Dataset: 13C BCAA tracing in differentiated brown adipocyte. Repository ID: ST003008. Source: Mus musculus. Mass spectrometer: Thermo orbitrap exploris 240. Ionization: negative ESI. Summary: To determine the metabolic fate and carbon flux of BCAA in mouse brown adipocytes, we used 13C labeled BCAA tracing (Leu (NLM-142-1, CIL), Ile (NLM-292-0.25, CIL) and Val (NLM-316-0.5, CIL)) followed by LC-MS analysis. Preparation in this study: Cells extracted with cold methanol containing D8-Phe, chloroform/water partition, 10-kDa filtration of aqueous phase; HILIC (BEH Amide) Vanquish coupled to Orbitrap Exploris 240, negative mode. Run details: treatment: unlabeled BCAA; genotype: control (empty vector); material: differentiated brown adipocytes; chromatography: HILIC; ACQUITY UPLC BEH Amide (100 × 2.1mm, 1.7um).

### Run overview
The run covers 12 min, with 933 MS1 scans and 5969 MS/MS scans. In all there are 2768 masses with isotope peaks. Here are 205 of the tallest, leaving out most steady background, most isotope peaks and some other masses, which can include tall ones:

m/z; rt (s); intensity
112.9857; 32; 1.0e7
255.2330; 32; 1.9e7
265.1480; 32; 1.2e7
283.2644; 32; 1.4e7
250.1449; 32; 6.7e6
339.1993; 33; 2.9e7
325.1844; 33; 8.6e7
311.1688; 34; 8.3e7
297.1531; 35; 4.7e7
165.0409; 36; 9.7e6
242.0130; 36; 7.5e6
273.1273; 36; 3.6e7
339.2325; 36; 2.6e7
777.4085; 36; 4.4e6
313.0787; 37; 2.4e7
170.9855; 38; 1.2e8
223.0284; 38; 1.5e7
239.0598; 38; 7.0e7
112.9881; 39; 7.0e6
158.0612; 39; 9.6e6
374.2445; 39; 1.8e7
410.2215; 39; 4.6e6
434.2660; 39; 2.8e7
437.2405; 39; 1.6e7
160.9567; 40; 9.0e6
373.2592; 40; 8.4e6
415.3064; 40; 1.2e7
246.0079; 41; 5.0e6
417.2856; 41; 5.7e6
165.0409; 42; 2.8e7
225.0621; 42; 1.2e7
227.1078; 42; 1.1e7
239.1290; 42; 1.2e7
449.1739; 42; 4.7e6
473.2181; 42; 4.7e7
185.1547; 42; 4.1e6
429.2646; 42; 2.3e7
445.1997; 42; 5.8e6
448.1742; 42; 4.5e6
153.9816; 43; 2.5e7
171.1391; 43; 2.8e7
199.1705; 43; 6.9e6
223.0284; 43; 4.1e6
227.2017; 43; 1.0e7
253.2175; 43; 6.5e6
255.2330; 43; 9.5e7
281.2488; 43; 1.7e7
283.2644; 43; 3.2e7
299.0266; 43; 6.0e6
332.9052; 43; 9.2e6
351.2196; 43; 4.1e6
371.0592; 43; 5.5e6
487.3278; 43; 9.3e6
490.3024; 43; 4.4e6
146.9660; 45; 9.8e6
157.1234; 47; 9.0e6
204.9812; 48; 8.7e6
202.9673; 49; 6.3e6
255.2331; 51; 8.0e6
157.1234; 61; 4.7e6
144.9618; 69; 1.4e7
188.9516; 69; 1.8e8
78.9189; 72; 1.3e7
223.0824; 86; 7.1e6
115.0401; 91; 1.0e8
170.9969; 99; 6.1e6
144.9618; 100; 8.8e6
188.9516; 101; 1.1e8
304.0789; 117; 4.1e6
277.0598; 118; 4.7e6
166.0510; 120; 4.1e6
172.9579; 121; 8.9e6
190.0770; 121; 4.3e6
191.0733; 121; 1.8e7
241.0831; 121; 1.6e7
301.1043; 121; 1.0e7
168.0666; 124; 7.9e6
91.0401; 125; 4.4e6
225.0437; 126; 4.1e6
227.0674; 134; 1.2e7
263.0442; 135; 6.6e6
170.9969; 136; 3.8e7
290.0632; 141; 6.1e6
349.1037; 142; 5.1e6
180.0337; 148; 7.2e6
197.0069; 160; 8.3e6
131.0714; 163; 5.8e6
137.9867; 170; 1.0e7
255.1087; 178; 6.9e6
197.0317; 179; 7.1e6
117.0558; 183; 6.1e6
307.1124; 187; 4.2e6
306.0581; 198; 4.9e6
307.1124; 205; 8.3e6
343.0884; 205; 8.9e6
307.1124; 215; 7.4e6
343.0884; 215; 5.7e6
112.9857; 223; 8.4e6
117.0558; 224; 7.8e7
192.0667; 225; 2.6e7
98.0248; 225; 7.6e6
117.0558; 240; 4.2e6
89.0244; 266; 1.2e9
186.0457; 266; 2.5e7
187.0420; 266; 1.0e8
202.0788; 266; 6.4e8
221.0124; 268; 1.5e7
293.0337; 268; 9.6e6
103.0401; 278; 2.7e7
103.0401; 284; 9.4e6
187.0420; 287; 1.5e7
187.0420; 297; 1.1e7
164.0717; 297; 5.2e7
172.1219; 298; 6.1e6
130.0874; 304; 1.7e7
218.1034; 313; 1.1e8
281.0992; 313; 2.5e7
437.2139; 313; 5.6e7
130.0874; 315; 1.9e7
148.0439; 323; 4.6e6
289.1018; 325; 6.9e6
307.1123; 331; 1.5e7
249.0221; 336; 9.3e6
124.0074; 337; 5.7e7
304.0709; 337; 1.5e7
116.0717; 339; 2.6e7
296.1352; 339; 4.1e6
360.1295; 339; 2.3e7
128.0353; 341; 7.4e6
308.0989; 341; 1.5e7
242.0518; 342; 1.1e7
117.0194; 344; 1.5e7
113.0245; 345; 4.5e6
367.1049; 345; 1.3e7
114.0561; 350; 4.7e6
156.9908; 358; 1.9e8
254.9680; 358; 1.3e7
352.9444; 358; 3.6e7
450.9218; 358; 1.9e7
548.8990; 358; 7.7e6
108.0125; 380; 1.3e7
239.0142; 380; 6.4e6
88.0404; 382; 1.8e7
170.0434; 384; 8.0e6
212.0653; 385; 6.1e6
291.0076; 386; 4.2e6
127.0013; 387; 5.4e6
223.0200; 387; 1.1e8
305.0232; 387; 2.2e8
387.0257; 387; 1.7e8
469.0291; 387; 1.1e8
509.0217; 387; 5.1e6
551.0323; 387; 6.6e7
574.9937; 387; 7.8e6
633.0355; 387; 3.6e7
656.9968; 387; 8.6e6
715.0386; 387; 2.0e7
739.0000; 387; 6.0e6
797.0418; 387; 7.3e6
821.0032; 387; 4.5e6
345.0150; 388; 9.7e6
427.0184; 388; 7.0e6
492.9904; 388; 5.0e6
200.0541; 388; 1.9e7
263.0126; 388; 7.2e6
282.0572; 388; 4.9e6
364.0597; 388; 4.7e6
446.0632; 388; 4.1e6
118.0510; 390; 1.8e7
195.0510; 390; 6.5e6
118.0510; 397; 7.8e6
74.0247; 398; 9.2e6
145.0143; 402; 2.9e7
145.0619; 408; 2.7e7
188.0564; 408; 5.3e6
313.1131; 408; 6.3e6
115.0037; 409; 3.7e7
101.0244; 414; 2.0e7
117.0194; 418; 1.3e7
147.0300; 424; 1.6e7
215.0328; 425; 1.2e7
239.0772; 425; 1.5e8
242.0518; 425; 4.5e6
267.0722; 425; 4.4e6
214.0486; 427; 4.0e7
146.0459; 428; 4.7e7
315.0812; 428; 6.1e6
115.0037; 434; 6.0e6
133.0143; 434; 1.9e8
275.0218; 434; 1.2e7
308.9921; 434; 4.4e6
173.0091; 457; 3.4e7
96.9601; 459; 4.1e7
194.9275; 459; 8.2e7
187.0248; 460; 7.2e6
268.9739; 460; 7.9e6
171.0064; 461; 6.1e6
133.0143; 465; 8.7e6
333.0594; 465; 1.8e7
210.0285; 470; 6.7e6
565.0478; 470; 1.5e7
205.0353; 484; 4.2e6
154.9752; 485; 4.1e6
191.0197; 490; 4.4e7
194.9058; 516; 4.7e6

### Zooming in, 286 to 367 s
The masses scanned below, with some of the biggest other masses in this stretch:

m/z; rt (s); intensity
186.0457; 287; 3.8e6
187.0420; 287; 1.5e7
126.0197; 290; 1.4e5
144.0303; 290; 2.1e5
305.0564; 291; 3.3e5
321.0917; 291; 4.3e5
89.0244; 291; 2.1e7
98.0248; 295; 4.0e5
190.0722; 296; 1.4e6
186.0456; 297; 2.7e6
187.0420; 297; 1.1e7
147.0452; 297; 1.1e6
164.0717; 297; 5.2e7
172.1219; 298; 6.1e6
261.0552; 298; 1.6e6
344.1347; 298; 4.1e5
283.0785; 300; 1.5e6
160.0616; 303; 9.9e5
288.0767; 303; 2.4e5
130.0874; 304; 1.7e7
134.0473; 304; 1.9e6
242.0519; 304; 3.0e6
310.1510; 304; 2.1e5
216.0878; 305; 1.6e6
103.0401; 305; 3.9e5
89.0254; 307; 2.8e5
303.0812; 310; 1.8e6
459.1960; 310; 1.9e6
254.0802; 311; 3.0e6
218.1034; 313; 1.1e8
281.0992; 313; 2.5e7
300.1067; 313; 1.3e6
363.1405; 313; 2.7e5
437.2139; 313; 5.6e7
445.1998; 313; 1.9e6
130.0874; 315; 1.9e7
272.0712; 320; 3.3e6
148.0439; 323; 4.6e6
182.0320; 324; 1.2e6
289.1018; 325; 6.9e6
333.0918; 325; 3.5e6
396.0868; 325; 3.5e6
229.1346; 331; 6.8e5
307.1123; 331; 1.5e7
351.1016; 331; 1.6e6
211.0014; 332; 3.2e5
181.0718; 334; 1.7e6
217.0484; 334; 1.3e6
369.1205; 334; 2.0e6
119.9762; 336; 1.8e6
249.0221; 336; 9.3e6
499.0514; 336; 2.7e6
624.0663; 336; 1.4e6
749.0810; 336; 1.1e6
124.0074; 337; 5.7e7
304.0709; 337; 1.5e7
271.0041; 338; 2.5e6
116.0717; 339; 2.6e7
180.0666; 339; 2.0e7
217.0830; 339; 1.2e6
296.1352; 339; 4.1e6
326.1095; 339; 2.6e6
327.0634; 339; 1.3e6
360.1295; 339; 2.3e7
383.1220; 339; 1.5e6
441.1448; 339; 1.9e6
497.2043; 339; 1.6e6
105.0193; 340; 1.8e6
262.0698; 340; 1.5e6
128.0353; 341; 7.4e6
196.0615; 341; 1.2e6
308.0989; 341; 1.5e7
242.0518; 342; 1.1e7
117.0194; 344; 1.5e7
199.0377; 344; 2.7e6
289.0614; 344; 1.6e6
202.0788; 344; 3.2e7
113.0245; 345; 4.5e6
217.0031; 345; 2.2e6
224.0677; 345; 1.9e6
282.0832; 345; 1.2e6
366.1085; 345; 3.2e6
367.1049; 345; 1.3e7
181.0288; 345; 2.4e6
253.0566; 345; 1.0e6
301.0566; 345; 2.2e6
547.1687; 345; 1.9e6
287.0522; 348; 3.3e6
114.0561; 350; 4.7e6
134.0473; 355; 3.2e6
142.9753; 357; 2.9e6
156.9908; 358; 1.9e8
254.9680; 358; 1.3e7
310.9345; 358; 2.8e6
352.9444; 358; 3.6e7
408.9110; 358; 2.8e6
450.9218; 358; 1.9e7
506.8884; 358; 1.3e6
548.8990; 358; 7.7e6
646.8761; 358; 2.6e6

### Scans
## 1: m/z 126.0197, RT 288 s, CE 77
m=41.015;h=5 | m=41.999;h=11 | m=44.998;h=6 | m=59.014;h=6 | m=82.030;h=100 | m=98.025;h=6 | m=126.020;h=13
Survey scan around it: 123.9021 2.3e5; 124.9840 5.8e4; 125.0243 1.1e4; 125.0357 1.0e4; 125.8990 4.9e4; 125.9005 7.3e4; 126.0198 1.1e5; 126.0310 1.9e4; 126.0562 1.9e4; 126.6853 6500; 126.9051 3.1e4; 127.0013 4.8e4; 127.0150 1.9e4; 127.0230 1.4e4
Ion C5H4NO3-, likely [M-H]- of C5H5NO3; structure open. Confidence 0.98.
Candidates for C5H5NO3 [M-H]-, with the chance of each:
24% 5-oxo-1,2-dihydropyrrole-3-carboxylic acid, O=C1C=C(C(=O)O)CN1
5% 1H-Pyrrole-2-carboxylic acid, 4,5-dihydro-5-oxo-, O=C1CC=C(C(=O)O)N1
4% 4-isocyanatobut-2-enoic acid, O=C=NCC=CC(=O)O
67% something else
Peak formulas, by exact mass:
41.999 CNO-
44.998 CHO2-
59.014 C2H3O2-
82.030 C4H4NO-
98.025 C4H4NO2-
126.020 C5H4NO3- precursor

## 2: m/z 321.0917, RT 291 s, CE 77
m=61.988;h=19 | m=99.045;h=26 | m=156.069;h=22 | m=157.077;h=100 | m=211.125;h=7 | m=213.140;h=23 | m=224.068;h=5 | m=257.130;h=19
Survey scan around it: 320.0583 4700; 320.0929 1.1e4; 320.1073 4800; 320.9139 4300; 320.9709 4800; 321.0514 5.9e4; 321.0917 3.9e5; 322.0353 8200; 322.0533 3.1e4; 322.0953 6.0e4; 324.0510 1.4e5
Ion formula probably C15H17N2O4S-. Confidence 0.51.
Peak formulas, by exact mass:
99.045 C5H7O2-
156.069 C10H8N2-•
157.077 C10H9N2-
211.125 C14H15N2-
213.140 C14H17N2-
257.130 C15H17N2O2-

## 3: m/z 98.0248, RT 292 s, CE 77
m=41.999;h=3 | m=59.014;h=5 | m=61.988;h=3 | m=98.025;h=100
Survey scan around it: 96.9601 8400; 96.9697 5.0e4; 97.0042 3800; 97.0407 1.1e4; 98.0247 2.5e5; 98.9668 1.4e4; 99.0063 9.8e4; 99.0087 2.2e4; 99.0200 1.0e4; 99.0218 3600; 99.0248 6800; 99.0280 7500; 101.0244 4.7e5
Ion formula C4H4NO2-; adduct and structure open. Confidence 0.99.
Peak formulas, by exact mass:
41.999 CNO-
59.014 C2H3O2-
98.025 C4H4NO2- precursor

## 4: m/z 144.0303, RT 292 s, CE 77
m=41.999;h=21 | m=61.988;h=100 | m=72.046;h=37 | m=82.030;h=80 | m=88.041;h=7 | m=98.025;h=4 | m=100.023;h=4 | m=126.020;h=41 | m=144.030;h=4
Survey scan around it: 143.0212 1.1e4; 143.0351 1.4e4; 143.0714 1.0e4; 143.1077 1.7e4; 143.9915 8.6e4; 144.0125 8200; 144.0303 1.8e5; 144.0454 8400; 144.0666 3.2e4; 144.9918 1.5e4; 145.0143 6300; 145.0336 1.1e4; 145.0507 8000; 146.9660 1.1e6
Ion formula C5H6NO4-; adduct and structure open. Confidence 1.00.
Peak formulas, by exact mass:
41.999 CNO-
72.046 C3H6NO-
82.030 C4H4NO-
88.041 C3H6NO2-
98.025 C4H4NO2-
126.020 C5H4NO3-
144.030 C5H6NO4- precursor

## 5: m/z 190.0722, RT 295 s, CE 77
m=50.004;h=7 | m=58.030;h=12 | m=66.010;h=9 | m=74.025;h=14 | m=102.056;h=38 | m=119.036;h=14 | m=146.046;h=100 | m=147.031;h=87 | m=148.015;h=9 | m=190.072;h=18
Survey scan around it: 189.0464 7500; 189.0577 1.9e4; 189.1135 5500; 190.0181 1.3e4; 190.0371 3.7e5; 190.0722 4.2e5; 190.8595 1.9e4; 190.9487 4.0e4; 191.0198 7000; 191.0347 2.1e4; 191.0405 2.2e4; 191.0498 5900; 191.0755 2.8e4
Ion formula C7H12NO5-; adduct and structure open. Confidence 0.99.
Peak formulas, by exact mass:
50.004 C3N-
58.030 C2H4NO-
74.025 C2H4NO2-
102.056 C4H8NO2-
146.046 C5H8NO4-
190.072 C7H12NO5- precursor

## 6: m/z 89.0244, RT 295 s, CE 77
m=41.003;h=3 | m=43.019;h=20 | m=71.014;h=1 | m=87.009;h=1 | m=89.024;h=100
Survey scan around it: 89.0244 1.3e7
Ion formula C3H5O3-; adduct and structure open. May be an in-source fragment. Confidence 1.00.
Peak formulas, by exact mass:
41.003 C2HO-
43.019 C2H3O-
71.014 C3H3O2-
89.024 C3H5O3- precursor

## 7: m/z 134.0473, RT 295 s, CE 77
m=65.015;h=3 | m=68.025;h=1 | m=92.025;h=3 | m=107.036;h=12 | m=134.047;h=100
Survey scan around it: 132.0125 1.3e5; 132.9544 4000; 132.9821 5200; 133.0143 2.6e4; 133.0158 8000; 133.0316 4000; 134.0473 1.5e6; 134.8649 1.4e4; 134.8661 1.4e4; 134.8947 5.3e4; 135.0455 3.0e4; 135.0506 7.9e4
Best structure, with high confidence: Adenine, Nc1nc[nH]c2ncnc1-2 (C5H5N5, [M-H]-). Confidence 0.95.
Candidates for C5H5N5 [M-H]-, with the chance of each:
95% Adenine, Nc1nc[nH]c2ncnc1-2
5% something else
Peak formulas, by exact mass:
65.015 C3HN2-
92.025 C4H2N3-
107.036 C4H3N4-
134.047 C5H4N5- precursor

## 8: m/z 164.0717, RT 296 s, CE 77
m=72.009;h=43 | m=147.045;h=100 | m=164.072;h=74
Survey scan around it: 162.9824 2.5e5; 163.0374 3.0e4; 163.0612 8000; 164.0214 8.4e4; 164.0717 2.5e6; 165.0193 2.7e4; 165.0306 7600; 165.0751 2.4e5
Ion formula C9H10NO2-; adduct and structure open. Confidence 1.00.
Peak formulas, by exact mass:
72.009 C2H2NO2-
147.045 C9H7O2-
164.072 C9H10NO2- precursor

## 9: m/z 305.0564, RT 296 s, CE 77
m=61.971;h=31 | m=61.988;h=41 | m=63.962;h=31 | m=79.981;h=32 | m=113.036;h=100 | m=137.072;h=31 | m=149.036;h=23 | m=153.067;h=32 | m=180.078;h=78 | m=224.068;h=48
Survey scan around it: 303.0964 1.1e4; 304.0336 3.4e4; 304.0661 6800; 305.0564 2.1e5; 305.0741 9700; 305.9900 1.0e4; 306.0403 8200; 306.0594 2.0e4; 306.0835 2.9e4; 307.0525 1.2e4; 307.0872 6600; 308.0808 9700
Ion formula probably C9H13N4O6S-. Confidence 0.81.
Peak formulas, by exact mass:
113.036 C4H5N2O2-
137.072 C7H9N2O-
149.036 C7H5N2O2-
153.067 C7H9N2O2-
180.078 C8H10N3O2-
224.068 C9H10N3O4-

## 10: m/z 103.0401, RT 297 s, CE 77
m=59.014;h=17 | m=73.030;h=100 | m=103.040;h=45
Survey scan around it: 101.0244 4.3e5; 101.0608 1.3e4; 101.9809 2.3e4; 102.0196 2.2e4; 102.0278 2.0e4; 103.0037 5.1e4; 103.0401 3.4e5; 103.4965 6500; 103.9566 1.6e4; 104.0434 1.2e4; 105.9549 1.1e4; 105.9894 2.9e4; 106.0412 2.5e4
Ion formula C4H7O3-; adduct and structure open. Confidence 1.00.
Peak formulas, by exact mass:
59.014 C2H3O2-
73.030 C3H5O2-
103.040 C4H7O3- precursor

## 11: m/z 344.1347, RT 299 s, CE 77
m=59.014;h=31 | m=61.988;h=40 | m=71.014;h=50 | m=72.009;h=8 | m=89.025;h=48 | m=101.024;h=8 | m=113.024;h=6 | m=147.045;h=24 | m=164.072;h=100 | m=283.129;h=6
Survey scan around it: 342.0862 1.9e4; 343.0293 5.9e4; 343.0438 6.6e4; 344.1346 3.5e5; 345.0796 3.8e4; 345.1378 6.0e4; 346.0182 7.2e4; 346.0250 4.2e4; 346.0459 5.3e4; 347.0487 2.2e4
Ion formula C15H22NO8-; adduct and structure open. Confidence 0.97.
Peak formulas, by exact mass:
59.014 C2H3O2-
71.014 C3H3O2-
72.009 C2H2NO2-
89.025 C3H5O3-
101.024 C4H5O3-
113.024 C5H5O3-
147.045 C9H7O2-
164.072 C9H10NO2-

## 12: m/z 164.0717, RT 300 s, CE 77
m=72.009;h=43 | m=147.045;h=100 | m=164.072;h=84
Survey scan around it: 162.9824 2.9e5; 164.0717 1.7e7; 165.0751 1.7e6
Best structure, with high confidence: Phenylalanine, NC(Cc1ccccc1)C(=O)O (C9H11NO2, [M-H]-). Confidence 0.97.
Candidates for C9H11NO2 [M-H]-, with the chance of each:
97% Phenylalanine, NC(Cc1ccccc1)C(=O)O
3% something else
Peak formulas, by exact mass:
72.009 C2H2NO2-
147.045 C9H7O2-
164.072 C9H10NO2- precursor

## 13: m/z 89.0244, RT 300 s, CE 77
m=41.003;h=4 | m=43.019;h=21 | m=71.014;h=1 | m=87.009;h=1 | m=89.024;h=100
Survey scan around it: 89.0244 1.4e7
Ion formula C3H5O3-; adduct and structure open. Confidence 1.00.
Peak formulas, by exact mass:
41.003 C2HO-
43.019 C2H3O-
71.014 C3H3O2-
89.024 C3H5O3- precursor

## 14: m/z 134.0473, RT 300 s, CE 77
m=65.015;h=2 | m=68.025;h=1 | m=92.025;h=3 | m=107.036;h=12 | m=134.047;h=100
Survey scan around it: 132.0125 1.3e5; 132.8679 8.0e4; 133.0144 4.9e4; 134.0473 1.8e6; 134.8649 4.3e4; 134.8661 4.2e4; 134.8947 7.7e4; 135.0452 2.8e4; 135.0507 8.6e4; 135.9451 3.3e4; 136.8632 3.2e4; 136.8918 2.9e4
Best structure, with high confidence: Adenine, Nc1nc[nH]c2ncnc1-2 (C5H5N5, [M-H]-). Confidence 0.95.
Candidates for C5H5N5 [M-H]-, with the chance of each:
95% Adenine, Nc1nc[nH]c2ncnc1-2
5% something else
Peak formulas, by exact mass:
65.015 C3HN2-
92.025 C4H2N3-
107.036 C4H3N4-
134.047 C5H4N5- precursor

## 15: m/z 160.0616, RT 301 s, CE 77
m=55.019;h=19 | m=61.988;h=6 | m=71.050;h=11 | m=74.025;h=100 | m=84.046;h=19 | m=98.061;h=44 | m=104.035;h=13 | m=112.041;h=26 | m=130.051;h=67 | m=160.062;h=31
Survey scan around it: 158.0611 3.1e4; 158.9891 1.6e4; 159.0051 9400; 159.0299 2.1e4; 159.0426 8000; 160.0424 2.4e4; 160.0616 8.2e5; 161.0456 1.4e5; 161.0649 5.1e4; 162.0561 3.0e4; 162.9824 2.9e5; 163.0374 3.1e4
Ion C6H10NO4-, likely [M-H]- of C6H11NO4; structure open. Confidence 0.99.
Candidates for C6H11NO4 [M-H]-, with the chance of each:
20% 3-hydroxy-2-(propanoylamino)propanoic acid, CCC(=O)NC(CO)C(=O)O (in silico)
80% something else
Peak formulas, by exact mass:
55.019 C3H3O-
71.050 C4H7O-
74.025 C2H4NO2-
84.046 C4H6NO-
98.061 C5H8NO-
104.035 C3H6NO3-
112.041 C5H6NO2-
130.051 C5H8NO3-
160.062 C6H10NO4- precursor

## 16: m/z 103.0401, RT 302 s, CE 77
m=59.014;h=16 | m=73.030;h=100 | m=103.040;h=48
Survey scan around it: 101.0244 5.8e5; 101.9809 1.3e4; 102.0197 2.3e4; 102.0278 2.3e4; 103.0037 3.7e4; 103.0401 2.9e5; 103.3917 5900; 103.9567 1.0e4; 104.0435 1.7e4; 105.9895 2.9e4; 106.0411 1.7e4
Ion formula C4H7O3-; adduct and structure open. Confidence 1.00.
Peak formulas, by exact mass:
59.014 C2H3O2-
73.030 C3H5O2-
103.040 C4H7O3- precursor

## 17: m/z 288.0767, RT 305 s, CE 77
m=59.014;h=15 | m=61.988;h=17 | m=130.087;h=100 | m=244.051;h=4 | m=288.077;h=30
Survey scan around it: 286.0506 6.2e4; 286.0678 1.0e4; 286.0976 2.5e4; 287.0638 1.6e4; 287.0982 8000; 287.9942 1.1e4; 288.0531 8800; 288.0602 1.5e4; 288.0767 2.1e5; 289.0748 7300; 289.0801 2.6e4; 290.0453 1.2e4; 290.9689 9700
Candidate ion formulas, none certain: C8H20NO6P2-, score 0.58. Under C8H20NO6P2-: assigned product ions: 244.051 C6H16NO5P2-, 130.087 C6H12NO2-, 59.014 C2H3O2-.

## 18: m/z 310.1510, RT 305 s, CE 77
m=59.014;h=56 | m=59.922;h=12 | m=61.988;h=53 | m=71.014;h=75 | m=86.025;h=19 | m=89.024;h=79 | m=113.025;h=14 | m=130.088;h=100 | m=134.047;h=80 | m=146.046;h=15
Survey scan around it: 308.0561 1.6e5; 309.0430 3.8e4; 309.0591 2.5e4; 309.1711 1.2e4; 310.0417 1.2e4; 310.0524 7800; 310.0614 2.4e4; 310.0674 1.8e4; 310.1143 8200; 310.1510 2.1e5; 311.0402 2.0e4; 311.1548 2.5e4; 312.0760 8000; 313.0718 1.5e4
Precursor loses C6H12O6 to 130.088. By mass alone: 146.046 C5H8NO4-, 134.047 C5H4N5-, 130.088 C6H12NO2-, 89.024 C3H5O3-, 86.025 C3H4NO2-, 71.014 C3H3O2-, 59.014 C2H3O2-.

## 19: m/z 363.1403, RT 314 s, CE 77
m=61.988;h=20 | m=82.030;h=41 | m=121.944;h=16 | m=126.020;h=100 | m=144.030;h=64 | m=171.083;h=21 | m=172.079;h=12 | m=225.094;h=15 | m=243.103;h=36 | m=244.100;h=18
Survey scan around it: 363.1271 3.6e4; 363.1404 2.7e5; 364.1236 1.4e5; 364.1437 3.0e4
By mass alone: 144.030 C5H6NO4-, 126.020 C5H4NO3-, 82.030 C4H4NO-.

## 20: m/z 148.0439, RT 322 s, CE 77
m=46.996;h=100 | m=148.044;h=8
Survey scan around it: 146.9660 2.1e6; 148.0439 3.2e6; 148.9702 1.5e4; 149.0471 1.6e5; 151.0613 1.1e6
Ion formula C5H10NO2S-; adduct and structure open. Confidence 1.00.
Peak formulas, by exact mass:
46.996 CH3S-
148.044 C5H10NO2S- precursor

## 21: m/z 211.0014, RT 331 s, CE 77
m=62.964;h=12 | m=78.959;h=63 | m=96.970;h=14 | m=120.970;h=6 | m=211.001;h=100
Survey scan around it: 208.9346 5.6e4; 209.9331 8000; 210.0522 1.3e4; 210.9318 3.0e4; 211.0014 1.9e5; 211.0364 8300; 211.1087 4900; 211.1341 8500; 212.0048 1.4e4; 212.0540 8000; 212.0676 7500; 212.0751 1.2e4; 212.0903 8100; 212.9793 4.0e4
Ion C5H8O7P-, likely [M-H]- of C5H9O7P; structure open. Confidence 0.98.
Candidates for C5H9O7P [M-H]-, with the chance of each:
23% O=P1(O)OC2OCC(O)C(O)C2O1
16% O=P1(O)OC2OC(CO)C(O)C2O1
61% something else
Peak formulas, by exact mass:
78.959 O3P-
96.970 H2O4P-
120.970 C2H2O4P-
211.001 C5H8O7P- precursor

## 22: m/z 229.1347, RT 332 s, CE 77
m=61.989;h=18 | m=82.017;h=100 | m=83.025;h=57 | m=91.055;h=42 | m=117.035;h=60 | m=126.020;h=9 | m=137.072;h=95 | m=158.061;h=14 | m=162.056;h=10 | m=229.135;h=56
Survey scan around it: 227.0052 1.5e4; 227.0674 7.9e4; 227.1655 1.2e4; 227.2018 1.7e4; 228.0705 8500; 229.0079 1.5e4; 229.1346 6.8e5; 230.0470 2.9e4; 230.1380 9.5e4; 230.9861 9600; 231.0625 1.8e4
Ion formula C14H17N2O-; adduct and structure open. Confidence 0.97.
Peak formulas, by exact mass:
82.017 C3H2N2O-•
83.025 C3H3N2O-
91.055 C7H7-
117.035 C8H5O-
137.072 C7H9N2O-
158.061 C10H8NO-
229.135 C14H17N2O- precursor

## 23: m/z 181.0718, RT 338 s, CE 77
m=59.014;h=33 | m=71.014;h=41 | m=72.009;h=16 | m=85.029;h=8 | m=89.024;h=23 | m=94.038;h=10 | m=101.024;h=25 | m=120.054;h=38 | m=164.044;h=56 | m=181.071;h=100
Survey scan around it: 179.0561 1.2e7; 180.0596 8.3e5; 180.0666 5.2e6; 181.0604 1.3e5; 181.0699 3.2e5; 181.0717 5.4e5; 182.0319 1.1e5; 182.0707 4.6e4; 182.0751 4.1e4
Ion formula C6H13O6-; adduct and structure open. Confidence 1.00.
Candidates for C6H14O6 [M-H]-, with the chance of each:
28% Mannitol, OCC(O)C(O)C(O)C(O)CO
4% 3-(hydroxymethyl)pentane-1,2,3,4,5-pentol, OCC(O)C(O)(CO)C(O)CO
68% something else
Peak formulas, by exact mass:
59.014 C2H3O2-
71.014 C3H3O2-
85.029 C4H5O2-
89.024 C3H5O3-
101.024 C4H5O3-
181.071 C6H13O6- precursor

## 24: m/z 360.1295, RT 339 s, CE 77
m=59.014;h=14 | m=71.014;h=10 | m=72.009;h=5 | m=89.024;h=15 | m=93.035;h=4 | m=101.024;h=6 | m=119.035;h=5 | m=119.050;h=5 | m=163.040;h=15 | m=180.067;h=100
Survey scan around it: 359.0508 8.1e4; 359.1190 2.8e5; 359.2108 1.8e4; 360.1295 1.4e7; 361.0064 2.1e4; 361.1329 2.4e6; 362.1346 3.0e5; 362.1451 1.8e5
Formula only (level 4): C15H23NO9, [M-H]-.
Peak formulas, by exact mass:
59.014 C2H3O2-
71.014 C3H3O2-
72.009 C2H2NO2-
89.024 C3H5O3-
93.035 C6H5O-
101.024 C4H5O3-
119.035 C4H7O4-
119.050 C8H7O-
163.040 C9H7O3-
180.067 C9H10NO3-

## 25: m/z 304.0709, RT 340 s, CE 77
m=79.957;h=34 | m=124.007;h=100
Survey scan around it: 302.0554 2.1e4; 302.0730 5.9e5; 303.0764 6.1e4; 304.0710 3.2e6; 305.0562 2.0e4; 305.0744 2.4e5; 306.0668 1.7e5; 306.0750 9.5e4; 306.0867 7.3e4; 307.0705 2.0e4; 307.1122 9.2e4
Precursor loses C6H12O6 to 124.007. Candidate ion formulas, none certain: C8H18NO9S-, score 0.62. Top candidate: [M-H]- of C8H19NO9S.

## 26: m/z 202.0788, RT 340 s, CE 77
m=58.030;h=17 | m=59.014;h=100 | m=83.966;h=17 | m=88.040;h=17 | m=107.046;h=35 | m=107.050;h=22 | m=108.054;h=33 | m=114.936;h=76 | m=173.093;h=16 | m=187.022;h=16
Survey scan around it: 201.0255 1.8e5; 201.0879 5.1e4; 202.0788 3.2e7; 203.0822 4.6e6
No annotation.

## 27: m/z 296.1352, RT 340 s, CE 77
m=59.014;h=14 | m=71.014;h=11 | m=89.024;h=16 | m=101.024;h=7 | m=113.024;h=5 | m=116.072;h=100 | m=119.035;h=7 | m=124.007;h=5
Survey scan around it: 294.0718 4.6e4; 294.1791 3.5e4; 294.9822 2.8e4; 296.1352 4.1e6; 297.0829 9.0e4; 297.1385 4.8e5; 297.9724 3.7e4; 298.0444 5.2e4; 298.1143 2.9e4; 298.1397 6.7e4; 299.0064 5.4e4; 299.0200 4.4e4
Ion formula probably C11H22NO8-. Confidence 0.66.
Peak formulas, by exact mass:
59.014 C2H3O2-
71.014 C3H3O2-
89.024 C3H5O3-
101.024 C4H5O3-
113.024 C5H5O3-
116.072 C5H10NO2-
119.035 C4H7O4-

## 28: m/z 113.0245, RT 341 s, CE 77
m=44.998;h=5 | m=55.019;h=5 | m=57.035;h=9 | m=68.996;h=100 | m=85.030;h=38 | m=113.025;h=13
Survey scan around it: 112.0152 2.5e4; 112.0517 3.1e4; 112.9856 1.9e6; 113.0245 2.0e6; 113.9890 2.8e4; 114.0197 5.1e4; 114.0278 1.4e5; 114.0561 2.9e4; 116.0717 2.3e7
Ion C5H5O3-, likely [M-H]- of C5H6O3; structure open. Much of the strong signal is not assigned to this ion. The spectrum may be mixed.

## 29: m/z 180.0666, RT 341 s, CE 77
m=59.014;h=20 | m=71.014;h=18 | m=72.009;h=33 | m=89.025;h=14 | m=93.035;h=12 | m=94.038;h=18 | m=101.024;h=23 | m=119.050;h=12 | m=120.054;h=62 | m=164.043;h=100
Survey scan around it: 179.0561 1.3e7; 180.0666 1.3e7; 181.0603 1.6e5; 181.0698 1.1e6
Appears at about the same time as scan 24, whose fragments include this mass, so it may be a piece formed before the scan. Without that clue: Ion formula C9H10NO3-; adduct and structure open. Much of the strong signal is not assigned to this ion.

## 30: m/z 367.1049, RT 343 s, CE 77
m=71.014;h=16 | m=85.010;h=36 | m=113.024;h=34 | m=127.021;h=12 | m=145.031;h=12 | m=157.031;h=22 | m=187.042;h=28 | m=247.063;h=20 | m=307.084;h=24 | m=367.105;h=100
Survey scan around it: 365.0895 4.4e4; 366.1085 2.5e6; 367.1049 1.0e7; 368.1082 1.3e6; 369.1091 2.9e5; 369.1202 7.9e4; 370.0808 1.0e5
Precursor loses C2H4O2 to 307.084, C6H12O6 to 187.042. By mass alone: 113.024 C5H5O3-, 71.014 C3H3O2-.

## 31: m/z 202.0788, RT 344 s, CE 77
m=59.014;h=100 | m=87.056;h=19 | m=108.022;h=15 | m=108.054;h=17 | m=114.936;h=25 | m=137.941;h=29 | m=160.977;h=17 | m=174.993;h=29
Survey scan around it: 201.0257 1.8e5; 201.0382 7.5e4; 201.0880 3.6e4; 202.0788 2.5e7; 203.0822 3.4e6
Not annotated.

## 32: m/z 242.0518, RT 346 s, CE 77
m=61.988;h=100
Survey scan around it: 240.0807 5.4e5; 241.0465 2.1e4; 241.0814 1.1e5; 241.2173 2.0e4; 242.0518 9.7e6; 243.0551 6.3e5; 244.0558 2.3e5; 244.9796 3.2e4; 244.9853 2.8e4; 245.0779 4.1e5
Ion formula probably C6H12NO9-. A better scan would help confirm this. Confidence 0.80.

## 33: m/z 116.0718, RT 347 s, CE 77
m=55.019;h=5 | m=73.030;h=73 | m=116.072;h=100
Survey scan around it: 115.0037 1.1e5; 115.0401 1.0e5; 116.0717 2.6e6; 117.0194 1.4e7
Ion formula C5H10NO2-; adduct and structure open. A better scan would help confirm this. Confidence 0.98.
Peak formulas, by exact mass:
55.019 C3H3O-
73.030 C3H5O2-
116.072 C5H10NO2- precursor

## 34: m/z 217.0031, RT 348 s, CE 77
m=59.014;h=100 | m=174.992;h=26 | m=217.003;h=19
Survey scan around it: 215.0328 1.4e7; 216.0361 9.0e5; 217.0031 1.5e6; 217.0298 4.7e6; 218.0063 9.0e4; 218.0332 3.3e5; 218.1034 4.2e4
By mass alone: 59.014 C2H3O2-. Candidate ion formulas, none certain: C4H11O6P2-, score 0.14. The spectrum may be mixed.

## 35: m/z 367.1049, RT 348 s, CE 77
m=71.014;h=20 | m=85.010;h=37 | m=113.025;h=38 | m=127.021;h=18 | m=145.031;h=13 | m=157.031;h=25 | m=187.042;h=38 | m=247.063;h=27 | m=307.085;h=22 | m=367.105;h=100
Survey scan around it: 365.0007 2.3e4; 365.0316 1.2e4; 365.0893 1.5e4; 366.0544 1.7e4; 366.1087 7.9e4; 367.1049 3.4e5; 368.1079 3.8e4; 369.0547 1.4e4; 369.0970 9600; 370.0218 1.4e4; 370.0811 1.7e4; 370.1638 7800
Precursor loses C6H12O6 to 187.042. By mass alone: 113.025 C5H5O3-, 71.014 C3H3O2-.

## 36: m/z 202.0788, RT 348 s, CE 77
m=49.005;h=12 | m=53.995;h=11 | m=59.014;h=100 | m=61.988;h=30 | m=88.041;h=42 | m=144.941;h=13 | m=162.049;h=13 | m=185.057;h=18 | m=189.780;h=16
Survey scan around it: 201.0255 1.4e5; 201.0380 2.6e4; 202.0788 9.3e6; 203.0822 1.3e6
No annotation.

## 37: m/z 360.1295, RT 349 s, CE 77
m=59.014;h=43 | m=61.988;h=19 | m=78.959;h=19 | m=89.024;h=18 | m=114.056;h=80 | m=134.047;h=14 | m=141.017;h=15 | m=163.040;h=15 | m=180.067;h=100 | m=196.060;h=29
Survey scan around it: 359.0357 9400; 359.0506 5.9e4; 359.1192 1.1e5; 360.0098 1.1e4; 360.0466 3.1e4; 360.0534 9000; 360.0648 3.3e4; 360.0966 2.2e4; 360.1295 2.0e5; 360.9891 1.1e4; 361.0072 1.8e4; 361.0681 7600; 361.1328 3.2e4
Precursor loses C6H12O6 to 180.067. By mass alone: 134.047 C5H4N5-, 114.056 C5H8NO2-, 89.024 C3H5O3-, 59.014 C2H3O2-.

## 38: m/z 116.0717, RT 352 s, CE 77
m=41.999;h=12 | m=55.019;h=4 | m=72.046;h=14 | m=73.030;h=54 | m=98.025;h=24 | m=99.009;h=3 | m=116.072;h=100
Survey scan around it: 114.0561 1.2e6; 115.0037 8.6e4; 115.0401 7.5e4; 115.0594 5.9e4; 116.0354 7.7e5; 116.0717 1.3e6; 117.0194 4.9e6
Ion C5H10NO2-, likely [M-H]- of C5H11NO2; structure open. Confidence 0.89.
Peak formulas, by exact mass:
41.999 CNO-
55.019 C3H3O-
72.046 C3H6NO-
73.030 C3H5O2-
116.072 C5H10NO2- precursor

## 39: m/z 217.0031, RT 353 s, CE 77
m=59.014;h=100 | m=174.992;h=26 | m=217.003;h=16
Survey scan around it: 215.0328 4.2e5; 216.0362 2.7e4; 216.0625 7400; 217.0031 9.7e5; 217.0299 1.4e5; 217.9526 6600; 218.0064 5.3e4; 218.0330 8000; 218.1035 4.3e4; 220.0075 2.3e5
Precursor loses C2H2O to 174.992. By mass alone: 59.014 C2H3O2-. Candidate ion formulas, none certain: C4H11O6P2-, score 0.14.

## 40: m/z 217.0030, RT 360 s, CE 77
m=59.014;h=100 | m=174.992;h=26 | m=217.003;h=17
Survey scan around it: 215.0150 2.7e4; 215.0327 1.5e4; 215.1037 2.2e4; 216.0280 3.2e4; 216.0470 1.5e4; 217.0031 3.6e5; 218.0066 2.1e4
Precursor loses C2H2O to 174.992. By mass alone: 59.014 C2H3O2-.

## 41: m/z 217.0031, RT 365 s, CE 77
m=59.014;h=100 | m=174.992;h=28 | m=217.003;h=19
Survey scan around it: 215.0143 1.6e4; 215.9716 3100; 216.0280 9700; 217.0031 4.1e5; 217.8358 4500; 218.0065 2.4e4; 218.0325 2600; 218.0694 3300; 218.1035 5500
Precursor loses C2H2O to 174.992. By mass alone: 59.014 C2H3O2-.

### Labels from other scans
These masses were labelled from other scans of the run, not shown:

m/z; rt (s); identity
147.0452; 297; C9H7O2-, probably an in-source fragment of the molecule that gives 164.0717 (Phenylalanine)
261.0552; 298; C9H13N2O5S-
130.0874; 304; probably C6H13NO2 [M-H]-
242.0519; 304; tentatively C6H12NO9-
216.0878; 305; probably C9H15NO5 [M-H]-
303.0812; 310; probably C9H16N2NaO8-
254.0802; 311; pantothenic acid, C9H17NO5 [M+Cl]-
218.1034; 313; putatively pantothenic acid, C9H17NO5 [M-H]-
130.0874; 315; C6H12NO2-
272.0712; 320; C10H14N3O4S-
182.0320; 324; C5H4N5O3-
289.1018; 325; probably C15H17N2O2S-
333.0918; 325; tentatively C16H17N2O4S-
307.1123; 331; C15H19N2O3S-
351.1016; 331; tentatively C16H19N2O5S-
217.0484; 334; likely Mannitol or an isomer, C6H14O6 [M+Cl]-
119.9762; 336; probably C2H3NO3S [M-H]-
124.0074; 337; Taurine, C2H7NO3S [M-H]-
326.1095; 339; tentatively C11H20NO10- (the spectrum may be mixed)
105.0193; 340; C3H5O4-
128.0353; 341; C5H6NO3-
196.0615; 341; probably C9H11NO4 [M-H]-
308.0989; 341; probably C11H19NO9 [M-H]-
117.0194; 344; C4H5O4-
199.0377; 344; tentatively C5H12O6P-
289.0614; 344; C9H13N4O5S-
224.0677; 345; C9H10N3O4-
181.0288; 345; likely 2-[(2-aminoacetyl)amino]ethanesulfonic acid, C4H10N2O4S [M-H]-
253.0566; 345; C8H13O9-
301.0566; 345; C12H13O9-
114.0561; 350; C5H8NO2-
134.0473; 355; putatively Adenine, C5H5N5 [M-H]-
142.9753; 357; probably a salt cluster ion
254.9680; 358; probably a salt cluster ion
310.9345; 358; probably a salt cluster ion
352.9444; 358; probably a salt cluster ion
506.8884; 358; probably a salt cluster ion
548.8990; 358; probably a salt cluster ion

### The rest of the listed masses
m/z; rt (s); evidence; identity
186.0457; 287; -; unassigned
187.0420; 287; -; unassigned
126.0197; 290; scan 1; probably C5H5NO3 [M-H]-
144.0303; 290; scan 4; C5H6NO4-
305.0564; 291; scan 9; tentatively C9H13N4O6S-
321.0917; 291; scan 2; tentatively C15H17N2O4S-
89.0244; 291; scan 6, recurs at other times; C3H5O3- (perhaps background, or a peak's tail)
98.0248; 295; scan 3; C4H4NO2-
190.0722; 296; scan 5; C7H12NO5-
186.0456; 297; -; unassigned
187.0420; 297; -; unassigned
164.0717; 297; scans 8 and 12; Phenylalanine, C9H11NO2 [M-H]-
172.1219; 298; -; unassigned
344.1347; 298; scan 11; C15H22NO8-
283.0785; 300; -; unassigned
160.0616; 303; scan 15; probably C6H11NO4 [M-H]-
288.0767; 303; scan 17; unassigned
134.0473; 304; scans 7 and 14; Adenine, C5H5N5 [M-H]-
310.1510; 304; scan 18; unassigned
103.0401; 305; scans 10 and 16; C4H7O3-
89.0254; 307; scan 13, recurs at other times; C3H5O3- (perhaps background, or a peak's tail)
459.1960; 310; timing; probably [2M+Na-2H]- of the molecule that gives 254.0802 (pantothenic acid)
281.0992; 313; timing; probably [M+NO3]- of the molecule that gives 218.1034 (putatively pantothenic acid)
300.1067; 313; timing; probably [M-H+CH3COONa]- of the molecule that gives 218.1034 (putatively pantothenic acid)
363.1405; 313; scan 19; unassigned
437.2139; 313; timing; probably [2M-H]- of the molecule that gives 218.1034 (putatively pantothenic acid)
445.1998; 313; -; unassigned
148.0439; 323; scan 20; C5H10NO2S-
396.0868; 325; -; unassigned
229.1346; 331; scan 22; C14H17N2O-
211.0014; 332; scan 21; probably C5H9O7P [M-H]-
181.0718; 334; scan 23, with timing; probably [M-H]- of the molecule that gives 217.0484 (likely Mannitol or an isomer)
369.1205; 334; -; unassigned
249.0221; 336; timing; probably [2M-H]- of the molecule that gives 124.0074 (Taurine)
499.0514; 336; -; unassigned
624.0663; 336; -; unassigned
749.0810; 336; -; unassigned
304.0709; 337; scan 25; unassigned
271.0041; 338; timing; probably [2M+Na-2H]- of the molecule that gives 124.0074 (Taurine)
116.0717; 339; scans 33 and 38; probably C5H11NO2 [M-H]-
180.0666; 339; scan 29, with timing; C9H10NO3-, probably an in-source fragment of the molecule that gives 360.1295 (C15H23NO9)
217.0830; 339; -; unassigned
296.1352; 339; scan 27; tentatively C11H22NO8-
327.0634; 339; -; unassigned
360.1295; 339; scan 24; probably C15H23NO9 [M-H]-
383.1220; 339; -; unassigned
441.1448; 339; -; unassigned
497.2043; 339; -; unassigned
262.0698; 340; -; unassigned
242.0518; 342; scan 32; tentatively C6H12NO9-
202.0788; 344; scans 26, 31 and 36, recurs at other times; unassigned (perhaps background, or a peak's tail)
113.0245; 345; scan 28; probably C5H6O3 [M-H]- (the spectrum may be mixed)
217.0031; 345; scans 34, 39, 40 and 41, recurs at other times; unassigned (perhaps background, or a peak's tail)
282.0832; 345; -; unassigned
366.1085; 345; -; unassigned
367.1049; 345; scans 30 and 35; unassigned
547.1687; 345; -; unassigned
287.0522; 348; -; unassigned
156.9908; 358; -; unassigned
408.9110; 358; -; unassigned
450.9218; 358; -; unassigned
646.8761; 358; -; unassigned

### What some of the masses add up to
- At 297 s, 2 masses probably come from one molecule, Phenylalanine (C9H11NO2): 164.0717 [M-H]- and 147.0452 fragment.
- At 311 s, 2 masses probably come from one molecule, pantothenic acid (C9H17NO5): 254.0802 [M+Cl]- and 459.1960 [2M+Na-2H]-.
- At 313 s, 4 masses probably come from one molecule, putatively pantothenic acid (C9H17NO5): 218.1034 [M-H]-, 281.0992 [M+NO3]-, 300.1067 [M-H+CH3COONa]- and 437.2139 [2M-H]-.
- At 334 s, 2 masses probably come from one molecule, likely Mannitol or an isomer (C6H14O6): 217.0484 [M+Cl]- and 181.0718 [M-H]-.
- At 337 s, 3 masses probably come from one molecule, Taurine (C2H7NO3S): 124.0074 [M-H]-, 249.0221 [2M-H]- and 271.0041 [2M+Na-2H]-.
- At 339 s, 2 masses probably come from one molecule, C15H23NO9: 360.1295 [M-H]- and 180.0666 fragment.